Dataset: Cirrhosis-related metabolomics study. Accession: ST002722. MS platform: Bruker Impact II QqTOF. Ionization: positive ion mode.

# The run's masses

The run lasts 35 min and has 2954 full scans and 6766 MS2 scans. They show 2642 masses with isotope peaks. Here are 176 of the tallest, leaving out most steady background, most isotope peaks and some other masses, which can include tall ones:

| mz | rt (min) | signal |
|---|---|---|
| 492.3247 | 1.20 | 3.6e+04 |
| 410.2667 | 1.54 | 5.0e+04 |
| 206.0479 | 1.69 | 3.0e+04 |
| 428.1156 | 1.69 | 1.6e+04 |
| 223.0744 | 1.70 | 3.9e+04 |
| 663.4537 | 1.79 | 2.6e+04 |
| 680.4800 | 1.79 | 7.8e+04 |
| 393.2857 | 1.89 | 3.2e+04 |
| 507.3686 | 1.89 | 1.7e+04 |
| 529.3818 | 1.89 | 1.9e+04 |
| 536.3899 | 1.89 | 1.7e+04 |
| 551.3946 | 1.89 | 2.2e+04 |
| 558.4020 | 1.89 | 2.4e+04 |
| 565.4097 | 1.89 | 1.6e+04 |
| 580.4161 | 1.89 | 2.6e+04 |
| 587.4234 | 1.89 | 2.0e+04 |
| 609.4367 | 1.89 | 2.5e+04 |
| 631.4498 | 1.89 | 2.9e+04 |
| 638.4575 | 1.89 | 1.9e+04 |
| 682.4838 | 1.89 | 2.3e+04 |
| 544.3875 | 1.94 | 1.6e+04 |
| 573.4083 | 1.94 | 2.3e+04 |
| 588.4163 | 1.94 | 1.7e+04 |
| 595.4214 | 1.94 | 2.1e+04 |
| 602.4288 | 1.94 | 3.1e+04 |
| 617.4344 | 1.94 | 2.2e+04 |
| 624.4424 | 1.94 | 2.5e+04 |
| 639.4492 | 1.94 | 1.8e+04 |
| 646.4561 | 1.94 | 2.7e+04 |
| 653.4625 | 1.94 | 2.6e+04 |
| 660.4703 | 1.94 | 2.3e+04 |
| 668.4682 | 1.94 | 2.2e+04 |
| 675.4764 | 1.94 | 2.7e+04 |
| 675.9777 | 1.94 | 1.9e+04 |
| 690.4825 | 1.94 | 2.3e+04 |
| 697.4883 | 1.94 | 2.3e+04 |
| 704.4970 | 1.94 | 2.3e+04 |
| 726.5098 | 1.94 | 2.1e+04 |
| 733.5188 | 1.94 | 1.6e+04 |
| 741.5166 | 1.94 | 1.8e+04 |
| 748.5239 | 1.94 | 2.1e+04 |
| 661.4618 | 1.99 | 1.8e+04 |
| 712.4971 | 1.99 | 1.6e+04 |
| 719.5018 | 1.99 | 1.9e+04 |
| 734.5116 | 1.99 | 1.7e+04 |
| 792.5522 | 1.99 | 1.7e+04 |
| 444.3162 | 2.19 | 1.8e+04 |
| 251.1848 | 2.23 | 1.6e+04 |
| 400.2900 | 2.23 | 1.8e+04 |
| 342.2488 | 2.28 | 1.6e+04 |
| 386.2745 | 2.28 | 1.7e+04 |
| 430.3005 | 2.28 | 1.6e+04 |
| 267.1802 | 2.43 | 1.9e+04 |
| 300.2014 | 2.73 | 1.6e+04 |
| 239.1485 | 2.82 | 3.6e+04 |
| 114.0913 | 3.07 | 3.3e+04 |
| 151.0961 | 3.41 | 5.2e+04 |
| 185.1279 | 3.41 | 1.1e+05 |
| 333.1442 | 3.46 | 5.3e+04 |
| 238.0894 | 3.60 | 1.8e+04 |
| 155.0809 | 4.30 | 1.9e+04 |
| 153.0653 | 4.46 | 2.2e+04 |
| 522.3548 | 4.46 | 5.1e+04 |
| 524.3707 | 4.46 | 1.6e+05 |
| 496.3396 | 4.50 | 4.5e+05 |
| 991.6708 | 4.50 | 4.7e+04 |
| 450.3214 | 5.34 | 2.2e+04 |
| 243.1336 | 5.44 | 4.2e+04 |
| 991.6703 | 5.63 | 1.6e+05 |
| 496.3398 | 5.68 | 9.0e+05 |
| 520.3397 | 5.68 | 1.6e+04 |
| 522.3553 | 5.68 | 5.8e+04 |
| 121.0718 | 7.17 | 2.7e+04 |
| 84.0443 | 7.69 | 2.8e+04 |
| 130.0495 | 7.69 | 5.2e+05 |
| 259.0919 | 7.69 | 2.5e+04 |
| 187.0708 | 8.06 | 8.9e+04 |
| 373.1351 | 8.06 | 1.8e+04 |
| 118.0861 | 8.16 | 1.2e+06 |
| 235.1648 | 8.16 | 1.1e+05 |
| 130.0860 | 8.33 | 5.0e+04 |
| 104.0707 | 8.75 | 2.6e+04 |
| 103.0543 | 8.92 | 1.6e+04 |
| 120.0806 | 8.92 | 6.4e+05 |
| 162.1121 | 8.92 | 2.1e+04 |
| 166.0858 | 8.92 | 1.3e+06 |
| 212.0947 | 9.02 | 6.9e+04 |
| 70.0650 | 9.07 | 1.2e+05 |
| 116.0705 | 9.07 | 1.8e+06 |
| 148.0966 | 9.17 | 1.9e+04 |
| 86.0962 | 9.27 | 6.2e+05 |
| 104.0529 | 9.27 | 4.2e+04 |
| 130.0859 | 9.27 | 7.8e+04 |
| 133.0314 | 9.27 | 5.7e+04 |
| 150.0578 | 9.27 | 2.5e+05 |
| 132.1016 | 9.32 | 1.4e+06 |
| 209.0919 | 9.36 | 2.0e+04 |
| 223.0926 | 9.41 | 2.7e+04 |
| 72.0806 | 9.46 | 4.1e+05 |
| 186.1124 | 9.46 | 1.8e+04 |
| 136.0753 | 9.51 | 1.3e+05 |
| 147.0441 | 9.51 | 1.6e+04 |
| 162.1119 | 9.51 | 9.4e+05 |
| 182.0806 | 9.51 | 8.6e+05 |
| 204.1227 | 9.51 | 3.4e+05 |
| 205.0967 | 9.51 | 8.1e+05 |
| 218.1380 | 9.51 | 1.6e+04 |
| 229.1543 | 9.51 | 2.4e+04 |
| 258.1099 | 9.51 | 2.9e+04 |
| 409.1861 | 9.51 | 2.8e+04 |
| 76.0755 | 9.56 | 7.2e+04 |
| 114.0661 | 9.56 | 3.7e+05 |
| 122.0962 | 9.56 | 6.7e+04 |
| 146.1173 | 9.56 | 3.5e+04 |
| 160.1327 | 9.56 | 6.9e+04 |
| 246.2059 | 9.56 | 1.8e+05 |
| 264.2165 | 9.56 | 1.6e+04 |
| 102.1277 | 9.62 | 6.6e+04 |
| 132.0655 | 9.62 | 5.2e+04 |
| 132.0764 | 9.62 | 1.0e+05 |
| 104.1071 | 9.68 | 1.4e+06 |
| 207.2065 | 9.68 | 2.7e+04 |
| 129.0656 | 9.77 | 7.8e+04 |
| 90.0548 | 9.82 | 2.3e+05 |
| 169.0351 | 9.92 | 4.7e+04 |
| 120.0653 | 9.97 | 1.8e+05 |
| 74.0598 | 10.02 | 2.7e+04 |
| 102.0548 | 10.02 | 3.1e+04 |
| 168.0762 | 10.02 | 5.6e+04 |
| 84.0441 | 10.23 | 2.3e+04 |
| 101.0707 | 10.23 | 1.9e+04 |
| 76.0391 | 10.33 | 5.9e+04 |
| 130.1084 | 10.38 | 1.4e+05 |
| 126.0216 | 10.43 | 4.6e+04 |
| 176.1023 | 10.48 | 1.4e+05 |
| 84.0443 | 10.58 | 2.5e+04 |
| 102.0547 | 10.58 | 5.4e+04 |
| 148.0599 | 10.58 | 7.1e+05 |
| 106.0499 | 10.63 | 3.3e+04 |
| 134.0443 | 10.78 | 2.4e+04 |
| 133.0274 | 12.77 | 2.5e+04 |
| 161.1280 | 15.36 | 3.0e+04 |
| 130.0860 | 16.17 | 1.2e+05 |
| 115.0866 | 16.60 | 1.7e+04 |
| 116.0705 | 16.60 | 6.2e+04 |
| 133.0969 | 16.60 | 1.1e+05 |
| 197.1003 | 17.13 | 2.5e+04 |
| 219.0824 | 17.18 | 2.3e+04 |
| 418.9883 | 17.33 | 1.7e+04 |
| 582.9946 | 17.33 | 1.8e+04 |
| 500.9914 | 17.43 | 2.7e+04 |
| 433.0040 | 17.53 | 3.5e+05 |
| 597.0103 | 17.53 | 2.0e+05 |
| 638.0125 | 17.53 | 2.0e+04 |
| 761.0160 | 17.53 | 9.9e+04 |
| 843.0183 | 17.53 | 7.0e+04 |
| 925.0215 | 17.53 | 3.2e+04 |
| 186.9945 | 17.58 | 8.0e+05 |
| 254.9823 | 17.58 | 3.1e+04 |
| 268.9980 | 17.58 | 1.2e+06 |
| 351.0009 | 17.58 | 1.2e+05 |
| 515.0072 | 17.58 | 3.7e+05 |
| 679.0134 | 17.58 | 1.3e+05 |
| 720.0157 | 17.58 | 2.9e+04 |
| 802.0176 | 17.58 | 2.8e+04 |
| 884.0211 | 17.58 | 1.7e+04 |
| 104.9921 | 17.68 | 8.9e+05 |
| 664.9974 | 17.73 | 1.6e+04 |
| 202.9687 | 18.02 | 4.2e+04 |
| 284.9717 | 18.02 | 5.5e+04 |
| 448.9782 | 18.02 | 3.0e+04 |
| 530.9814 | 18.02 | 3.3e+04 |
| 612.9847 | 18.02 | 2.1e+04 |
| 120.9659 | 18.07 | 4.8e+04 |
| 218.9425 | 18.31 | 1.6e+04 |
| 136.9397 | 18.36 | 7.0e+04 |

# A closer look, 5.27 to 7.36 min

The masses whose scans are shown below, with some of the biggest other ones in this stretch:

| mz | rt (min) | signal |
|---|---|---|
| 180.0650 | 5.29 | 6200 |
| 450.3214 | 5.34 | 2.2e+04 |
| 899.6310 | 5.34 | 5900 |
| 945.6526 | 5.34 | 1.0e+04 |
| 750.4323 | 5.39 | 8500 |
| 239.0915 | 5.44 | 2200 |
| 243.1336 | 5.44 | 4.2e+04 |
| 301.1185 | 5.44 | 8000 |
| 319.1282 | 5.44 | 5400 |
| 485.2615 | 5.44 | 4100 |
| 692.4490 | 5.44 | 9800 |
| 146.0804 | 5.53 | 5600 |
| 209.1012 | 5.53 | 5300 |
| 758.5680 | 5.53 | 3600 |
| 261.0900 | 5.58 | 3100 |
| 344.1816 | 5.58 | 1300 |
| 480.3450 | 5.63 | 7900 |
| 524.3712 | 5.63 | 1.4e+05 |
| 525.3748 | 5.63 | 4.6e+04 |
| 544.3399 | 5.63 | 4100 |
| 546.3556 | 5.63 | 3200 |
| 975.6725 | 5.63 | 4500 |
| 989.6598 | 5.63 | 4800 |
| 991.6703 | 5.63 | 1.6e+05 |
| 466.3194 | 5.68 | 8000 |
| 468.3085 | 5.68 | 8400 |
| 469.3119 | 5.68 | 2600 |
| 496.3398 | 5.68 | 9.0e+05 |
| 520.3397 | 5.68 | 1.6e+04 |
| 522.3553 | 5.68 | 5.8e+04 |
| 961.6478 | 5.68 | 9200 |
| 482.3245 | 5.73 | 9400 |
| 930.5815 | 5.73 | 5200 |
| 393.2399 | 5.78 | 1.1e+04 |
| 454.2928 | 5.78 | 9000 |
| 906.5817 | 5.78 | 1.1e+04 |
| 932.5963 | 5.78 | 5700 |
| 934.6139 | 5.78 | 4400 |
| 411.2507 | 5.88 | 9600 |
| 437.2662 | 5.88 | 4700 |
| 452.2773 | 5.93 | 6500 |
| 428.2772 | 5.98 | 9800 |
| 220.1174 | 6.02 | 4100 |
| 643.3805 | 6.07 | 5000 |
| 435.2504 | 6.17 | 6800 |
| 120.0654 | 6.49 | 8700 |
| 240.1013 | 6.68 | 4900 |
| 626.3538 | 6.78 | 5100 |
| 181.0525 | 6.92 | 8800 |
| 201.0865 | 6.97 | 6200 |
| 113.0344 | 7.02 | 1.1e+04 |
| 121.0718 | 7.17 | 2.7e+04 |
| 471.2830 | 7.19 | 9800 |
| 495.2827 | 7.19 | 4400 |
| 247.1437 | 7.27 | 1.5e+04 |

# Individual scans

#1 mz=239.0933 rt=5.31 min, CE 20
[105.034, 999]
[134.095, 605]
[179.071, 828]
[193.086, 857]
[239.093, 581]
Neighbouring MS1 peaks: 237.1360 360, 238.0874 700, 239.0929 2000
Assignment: C12H15O5+; most likely C12H14O5 as [M+H]+. No structure assigned. (p = 0.71).
Peak assignments:
m/z 105.034 C7H5O+
m/z 179.071 C10H11O3+
m/z 193.086 C11H13O3+
m/z 239.093 C12H15O5+ precursor

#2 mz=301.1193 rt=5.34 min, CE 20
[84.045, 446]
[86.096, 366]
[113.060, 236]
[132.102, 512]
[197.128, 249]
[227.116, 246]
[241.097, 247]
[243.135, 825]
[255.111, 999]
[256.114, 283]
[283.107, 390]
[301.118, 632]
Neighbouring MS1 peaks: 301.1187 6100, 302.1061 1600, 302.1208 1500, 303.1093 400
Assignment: Tentative composition C16H17N2O4+. Another ion of the same compound would help confirm this. (p = 0.74).
Peak assignments:
m/z 84.045 C4H6NO+
m/z 113.060 C6H9O2+
m/z 227.116 C14H15N2O+
m/z 241.097 C14H13N2O2+
m/z 255.111 C15H15N2O2+
m/z 283.107 C16H15N2O3+
m/z 301.118 C16H17N2O4+ precursor

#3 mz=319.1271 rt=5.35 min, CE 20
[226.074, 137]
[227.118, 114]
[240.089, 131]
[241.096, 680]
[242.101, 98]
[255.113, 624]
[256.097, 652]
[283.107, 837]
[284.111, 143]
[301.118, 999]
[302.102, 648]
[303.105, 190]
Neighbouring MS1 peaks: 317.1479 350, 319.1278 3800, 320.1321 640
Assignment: C16H19N2O5+; most likely C16H18N2O5 as [M+H]+. No structure assigned. (p = 0.96).
Structure candidates for C16H18N2O5 [M+H]+, most likely first:
C=CC1=C(C)C(=O)NC1(O)C=C1NC(=O)C(CCC(=O)O)=C1C 0.19
C=CC1=C(C)C(=O)NC1=CC1(O)NC(=O)C(CCC(=O)O)=C1C 0.08
C=CC1=C(C)C(O)(C=C2NC(=O)C(CCC(=O)O)=C2C)NC1=O 0.06
none of these 0.67
Peak assignments:
m/z 227.118 C14H15N2O+
m/z 241.096 C14H13N2O2+
m/z 255.113 C15H15N2O2+
m/z 256.097 C15H14NO3+
m/z 283.107 C16H15N2O3+
m/z 301.118 C16H17N2O4+
m/z 302.102 C16H16NO5+

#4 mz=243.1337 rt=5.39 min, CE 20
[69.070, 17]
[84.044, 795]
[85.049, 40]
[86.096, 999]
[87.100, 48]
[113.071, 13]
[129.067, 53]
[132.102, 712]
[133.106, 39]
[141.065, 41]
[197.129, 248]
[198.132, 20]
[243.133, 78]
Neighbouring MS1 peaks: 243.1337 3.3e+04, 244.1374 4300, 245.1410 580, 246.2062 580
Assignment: C11H19N2O4+; most likely C11H18N2O4 as [M+H]+. No structure assigned. (p = 0.86).
Structure candidates for C11H18N2O4 [M+H]+, most likely first:
Pyroglutamylleucine, CC(C)CC(NC(=O)C1CCC(=O)N1)C(=O)O 0.26
none of these 0.74
Peak assignments:
m/z 84.044 C4H6NO+
m/z 86.096 C5H12N+
m/z 129.067 C5H9N2O2+
m/z 132.102 C6H14NO2+
m/z 141.065 C6H9N2O2+
m/z 197.129 C10H17N2O2+
m/z 243.133 C11H19N2O4+ precursor

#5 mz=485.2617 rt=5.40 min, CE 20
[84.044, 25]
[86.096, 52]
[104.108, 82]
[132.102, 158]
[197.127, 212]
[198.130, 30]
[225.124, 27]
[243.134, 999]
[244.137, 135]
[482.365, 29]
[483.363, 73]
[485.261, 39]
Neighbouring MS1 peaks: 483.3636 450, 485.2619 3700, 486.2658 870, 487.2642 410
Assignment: Comes out with scan 4, and together they fit one molecule, C11H18N2O4, as [M+H]+ there and [2M+H]+ here. So this ion is probably C22H37N4O8+.
Peak assignments:
m/z 86.096 C5H12N+
m/z 104.108 C5H14NO+
m/z 132.102 C6H14NO2+
m/z 197.127 C10H17N2O2+
m/z 243.134 C11H19N2O4+
m/z 485.261 C22H37N4O8+ precursor

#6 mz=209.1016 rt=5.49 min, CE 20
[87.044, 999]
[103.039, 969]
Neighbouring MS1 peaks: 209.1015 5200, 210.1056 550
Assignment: Ion formula C8H17O6+; adduct and structure open. (p = 0.99).
Peak assignments:
m/z 87.044 C4H7O2+
m/z 103.039 C4H7O3+

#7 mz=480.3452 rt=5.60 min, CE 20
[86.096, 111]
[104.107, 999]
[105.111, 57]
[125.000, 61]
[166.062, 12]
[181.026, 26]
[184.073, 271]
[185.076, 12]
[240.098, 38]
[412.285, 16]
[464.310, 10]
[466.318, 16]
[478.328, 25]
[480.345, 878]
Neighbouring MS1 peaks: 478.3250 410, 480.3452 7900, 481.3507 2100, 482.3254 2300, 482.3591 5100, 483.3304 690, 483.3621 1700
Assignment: Ion formula C24H51NO6P+; adduct and structure open. (p = 1.00). Class: Glycerophospholipids.
Peak assignments:
m/z 86.096 C5H12N+
m/z 104.107 C5H14NO+
m/z 125.000 C2H6O4P+
m/z 184.073 C5H15NO4P+
m/z 480.345 C24H51NO6P+ precursor

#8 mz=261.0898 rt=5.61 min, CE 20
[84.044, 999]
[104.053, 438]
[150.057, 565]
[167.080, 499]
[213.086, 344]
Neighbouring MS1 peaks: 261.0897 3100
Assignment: Likely PyroGlu-Met, CSCCC(NC(=O)C1CCC(=O)N1)C(=O)O or a close isomer (C10H16N2O4S, [M+H]+). (p = 0.76).
Peak assignments:
m/z 84.044 C4H6NO+
m/z 104.053 C4H10NS+
m/z 150.057 C5H12NO2S+
m/z 167.080 C8H11N2O2+
m/z 213.086 C9H13N2O4+

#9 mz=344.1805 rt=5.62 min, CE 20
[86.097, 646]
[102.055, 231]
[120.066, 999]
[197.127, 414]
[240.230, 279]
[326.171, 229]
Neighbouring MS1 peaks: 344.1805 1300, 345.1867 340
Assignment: Ion formula C15H26N3O6+; adduct and structure open. (p = 1.00).
Peak assignments:
m/z 86.097 C5H12N+
m/z 102.055 C4H8NO2+
m/z 120.066 C4H10NO3+
m/z 197.127 C10H17N2O2+
m/z 326.171 C15H24N3O5+

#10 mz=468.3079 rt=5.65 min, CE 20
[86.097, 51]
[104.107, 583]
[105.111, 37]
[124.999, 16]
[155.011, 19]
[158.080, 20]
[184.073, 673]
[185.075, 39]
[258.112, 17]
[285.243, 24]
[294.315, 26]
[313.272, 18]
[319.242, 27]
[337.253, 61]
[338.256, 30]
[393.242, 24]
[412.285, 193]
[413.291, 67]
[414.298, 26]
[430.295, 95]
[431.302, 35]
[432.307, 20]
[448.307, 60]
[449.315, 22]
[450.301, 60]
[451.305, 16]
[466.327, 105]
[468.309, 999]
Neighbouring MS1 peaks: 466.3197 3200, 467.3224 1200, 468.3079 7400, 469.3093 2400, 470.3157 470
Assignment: Ion formula C22H47NO7P+; adduct and structure open. (p = 1.00).
Peak assignments:
m/z 86.097 C5H12N+
m/z 104.107 C5H14NO+
m/z 184.073 C5H15NO4P+
m/z 412.285 C19H43NO6P+
m/z 430.295 C19H45NO7P+
m/z 450.301 C22H45NO6P+
m/z 468.309 C22H47NO7P+ precursor

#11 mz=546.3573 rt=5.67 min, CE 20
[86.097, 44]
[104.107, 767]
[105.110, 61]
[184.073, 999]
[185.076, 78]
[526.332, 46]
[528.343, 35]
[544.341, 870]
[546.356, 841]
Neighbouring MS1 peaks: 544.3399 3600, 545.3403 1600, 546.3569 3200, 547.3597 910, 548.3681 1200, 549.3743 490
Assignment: Ion formula C26H54NNaO7P+; adduct and structure open. Another ion of the same compound would help confirm this. (p = 0.95).
Peak assignments:
m/z 86.097 C5H12N+
m/z 104.107 C5H14NO+
m/z 546.356 C26H54NNaO7P+ precursor

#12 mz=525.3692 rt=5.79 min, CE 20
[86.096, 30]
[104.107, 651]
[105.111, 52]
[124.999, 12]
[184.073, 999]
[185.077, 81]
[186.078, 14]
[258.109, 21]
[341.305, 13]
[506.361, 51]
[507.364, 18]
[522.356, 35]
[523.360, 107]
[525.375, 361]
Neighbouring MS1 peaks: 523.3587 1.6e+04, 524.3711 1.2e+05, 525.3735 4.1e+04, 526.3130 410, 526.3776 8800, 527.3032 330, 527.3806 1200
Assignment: Tentative composition C25H54N2O7P+. (p = 0.85).
Peak assignments:
m/z 104.107 C5H14NO+
m/z 184.073 C5H15NO4P+

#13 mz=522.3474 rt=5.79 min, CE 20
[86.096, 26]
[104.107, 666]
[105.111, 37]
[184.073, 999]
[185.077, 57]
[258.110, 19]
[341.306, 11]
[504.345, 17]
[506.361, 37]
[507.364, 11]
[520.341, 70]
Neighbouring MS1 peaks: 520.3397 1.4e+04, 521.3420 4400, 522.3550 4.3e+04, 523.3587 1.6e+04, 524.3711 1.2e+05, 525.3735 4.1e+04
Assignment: Ion formula C26H53NO7P+; adduct and structure open. (p = 1.00).
Peak assignments:
m/z 104.107 C5H14NO+
m/z 184.073 C5H15NO4P+

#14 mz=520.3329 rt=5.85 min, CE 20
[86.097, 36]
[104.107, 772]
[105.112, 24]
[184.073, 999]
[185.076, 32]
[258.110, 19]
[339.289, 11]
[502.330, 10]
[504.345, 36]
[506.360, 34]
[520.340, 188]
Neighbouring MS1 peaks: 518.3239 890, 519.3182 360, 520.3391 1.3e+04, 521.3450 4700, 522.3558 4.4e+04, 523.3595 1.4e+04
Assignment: C26H51NO7P+; most likely C26H50NO7P as [M+H]+. No structure assigned. (p = 0.96).
Peak assignments:
m/z 104.107 C5H14NO+
m/z 184.073 C5H15NO4P+
m/z 520.340 C26H51NO7P+ precursor

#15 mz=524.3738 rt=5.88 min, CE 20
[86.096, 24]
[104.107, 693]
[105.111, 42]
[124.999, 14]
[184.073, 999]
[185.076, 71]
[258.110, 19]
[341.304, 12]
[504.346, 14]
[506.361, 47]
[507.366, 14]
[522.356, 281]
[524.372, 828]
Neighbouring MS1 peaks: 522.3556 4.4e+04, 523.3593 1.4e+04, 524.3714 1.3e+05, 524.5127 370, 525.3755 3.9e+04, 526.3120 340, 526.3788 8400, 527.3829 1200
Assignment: Ion formula C26H55NO7P+; adduct and structure open. (p = 1.00). Class: Glycerophospholipids.
Peak assignments:
m/z 104.107 C5H14NO+
m/z 184.073 C5H15NO4P+
m/z 506.361 C26H53NO6P+
m/z 524.372 C26H55NO7P+ precursor

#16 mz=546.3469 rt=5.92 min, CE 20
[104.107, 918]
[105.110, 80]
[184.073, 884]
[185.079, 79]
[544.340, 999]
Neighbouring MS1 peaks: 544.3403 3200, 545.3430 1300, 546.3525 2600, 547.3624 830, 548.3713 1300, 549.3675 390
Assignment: Tentative composition C26H54NNaO7P+. Another ion of the same compound would help confirm this. (p = 0.84).
Peak assignments:
m/z 104.107 C5H14NO+

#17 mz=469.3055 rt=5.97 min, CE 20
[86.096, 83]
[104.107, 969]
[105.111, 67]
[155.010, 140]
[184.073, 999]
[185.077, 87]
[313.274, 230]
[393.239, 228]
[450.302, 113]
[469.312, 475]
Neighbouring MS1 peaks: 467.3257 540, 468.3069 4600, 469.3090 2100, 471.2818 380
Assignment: Tentative composition C21H46N2O7P+. Another ion of the same compound would help confirm this. (p = 0.69).
Peak assignments:
m/z 86.096 C5H12N+
m/z 104.107 C5H14NO+
m/z 184.073 C5H15NO4P+
m/z 393.239 C19H38O6P+

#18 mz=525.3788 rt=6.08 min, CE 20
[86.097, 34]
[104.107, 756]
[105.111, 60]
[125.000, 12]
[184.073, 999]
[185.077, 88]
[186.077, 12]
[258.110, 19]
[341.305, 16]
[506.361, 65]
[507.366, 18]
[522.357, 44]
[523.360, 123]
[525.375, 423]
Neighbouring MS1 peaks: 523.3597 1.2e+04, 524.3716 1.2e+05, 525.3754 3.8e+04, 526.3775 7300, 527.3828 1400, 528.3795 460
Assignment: Tentative composition C26H55NO7P+. What was isolated is the M+1 isotope of that ion. (p = 0.77)

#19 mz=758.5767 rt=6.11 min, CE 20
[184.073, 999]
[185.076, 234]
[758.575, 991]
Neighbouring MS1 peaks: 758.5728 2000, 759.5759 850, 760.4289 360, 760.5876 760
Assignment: C42H81NO8P+; most likely C42H80NO8P as [M+H]+. No structure assigned. (p = 0.89).
Peak assignments:
m/z 184.073 C5H15NO4P+
m/z 758.575 C42H81NO8P+ precursor

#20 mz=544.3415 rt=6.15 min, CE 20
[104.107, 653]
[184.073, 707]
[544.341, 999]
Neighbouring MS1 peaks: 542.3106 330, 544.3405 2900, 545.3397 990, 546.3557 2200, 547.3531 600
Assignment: Likely the lipid LPC 20:4 (C28H50NO7P, [M+H]+). (p = 0.90).
Peak assignments:
m/z 104.107 C5H14NO+
m/z 184.073 C5H15NO4P+
m/z 544.341 C28H51NO7P+ precursor

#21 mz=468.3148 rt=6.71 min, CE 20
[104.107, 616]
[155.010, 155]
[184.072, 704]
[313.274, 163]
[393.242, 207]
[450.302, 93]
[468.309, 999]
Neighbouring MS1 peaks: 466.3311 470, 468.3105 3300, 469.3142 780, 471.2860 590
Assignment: Ion formula C22H47NO7P+; adduct and structure open. (p = 1.00). Class: Glycerophospholipids.
Peak assignments:
m/z 104.107 C5H14NO+
m/z 155.010 C3H8O5P+
m/z 184.072 C5H15NO4P+
m/z 313.274 C19H37O3+
m/z 450.302 C22H45NO6P+
m/z 468.309 C22H47NO7P+ precursor

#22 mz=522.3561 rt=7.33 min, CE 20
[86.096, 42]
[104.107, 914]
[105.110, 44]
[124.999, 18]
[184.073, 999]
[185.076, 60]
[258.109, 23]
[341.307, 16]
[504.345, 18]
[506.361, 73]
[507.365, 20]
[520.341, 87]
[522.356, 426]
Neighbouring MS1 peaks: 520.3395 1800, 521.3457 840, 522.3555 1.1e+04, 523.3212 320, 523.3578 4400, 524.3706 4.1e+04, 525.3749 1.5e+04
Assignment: Ion formula C26H53NO7P+; adduct and structure open. (p = 1.00).
Peak assignments:
m/z 86.096 C5H12N+
m/z 104.107 C5H14NO+
m/z 184.073 C5H15NO4P+
m/z 522.356 C26H53NO7P+ precursor

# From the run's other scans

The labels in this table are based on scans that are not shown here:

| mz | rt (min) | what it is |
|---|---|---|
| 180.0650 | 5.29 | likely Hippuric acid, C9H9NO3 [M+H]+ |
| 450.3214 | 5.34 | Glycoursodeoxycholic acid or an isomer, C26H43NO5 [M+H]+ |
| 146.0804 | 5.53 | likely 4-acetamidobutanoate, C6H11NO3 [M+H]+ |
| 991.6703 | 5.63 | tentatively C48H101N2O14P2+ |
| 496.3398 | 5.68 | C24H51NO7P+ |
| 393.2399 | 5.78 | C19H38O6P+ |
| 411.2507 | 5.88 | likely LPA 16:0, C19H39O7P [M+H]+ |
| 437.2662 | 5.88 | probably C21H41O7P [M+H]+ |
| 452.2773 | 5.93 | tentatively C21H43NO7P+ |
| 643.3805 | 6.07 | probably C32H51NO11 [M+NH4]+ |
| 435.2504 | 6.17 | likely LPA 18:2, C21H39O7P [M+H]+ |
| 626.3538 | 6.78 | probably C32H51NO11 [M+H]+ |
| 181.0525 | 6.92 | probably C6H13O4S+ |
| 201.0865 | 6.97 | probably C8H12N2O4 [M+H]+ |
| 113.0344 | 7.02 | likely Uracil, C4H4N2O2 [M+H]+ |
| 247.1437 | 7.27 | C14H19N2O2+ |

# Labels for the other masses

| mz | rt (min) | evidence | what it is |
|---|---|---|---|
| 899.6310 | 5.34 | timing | probably [2M+H]+ of the molecule that gives 450.3214 (Glycoursodeoxycholic acid or an isomer) |
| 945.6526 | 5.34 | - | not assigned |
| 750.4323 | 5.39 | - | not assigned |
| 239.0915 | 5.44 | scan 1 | probably C12H14O5 [M+H]+ |
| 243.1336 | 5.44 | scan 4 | probably C11H18N2O4 [M+H]+ |
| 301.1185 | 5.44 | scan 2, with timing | C16H17N2O4+, probably an in-source fragment of the molecule that gives 319.1282 (C16H18N2O5) |
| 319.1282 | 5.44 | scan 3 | probably C16H18N2O5 [M+H]+ |
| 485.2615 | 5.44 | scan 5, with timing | probably [2M+H]+ of the molecule that gives 243.1336 (C11H18N2O4) |
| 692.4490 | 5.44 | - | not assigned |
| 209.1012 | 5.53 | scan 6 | C8H17O6+ |
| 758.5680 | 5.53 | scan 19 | probably C42H80NO8P [M+H]+ |
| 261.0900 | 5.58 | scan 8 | likely PyroGlu-Met or an isomer, C10H16N2O4S [M+H]+ |
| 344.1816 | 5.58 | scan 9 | C15H26N3O6+ |
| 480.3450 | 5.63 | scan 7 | C24H51NO6P+ |
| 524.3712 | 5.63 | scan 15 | C26H55NO7P+ |
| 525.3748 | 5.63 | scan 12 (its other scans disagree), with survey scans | probably an isotope peak of 524.3712, and not the ion that its scan alone suggests |
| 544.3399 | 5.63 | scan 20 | likely LPC 20:4, C28H50NO7P [M+H]+ |
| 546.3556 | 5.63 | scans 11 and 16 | probably C26H54NNaO7P+ |
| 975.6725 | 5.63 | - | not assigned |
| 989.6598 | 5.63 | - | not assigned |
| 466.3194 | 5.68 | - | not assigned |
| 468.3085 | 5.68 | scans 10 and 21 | C22H47NO7P+ |
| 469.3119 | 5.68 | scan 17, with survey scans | probably an isotope peak of 468.3085, and not the ion that its scan alone suggests |
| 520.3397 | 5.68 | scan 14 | probably C26H50NO7P [M+H]+ |
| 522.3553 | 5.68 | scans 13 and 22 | C26H53NO7P+ |
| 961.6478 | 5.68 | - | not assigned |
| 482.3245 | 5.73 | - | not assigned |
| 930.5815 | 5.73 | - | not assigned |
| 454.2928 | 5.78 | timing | probably [M+NH4]+ of the molecule that gives 437.2662 (C21H41O7P) |
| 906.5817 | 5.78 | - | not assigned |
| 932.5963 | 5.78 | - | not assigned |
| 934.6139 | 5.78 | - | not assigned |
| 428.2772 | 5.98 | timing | probably [M+NH4]+ of the molecule that gives 411.2507 (likely LPA 16:0) |
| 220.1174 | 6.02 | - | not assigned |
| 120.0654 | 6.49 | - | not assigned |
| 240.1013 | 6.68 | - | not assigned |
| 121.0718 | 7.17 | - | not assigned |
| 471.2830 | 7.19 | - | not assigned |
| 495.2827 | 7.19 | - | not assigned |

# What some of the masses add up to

- At 5.34 min, 2 masses probably come from one molecule, Glycoursodeoxycholic acid or an isomer (C26H43NO5): 450.3214 [M+H]+ and 899.6310 [2M+H]+.
- At 5.44 min, 2 masses probably come from one molecule, C11H18N2O4: 243.1336 [M+H]+ and 485.2615 [2M+H]+.
- At 5.44 min, 2 masses probably come from one molecule, C16H18N2O5: 319.1282 [M+H]+ and 301.1185 fragment.
- At 5.88 min, 2 masses probably come from one molecule, likely LPA 16:0 (C19H39O7P): 411.2507 [M+H]+ and 428.2772 [M+NH4]+.
- At 5.88 min, 2 masses probably come from one molecule, C21H41O7P: 437.2662 [M+H]+ and 454.2928 [M+NH4]+.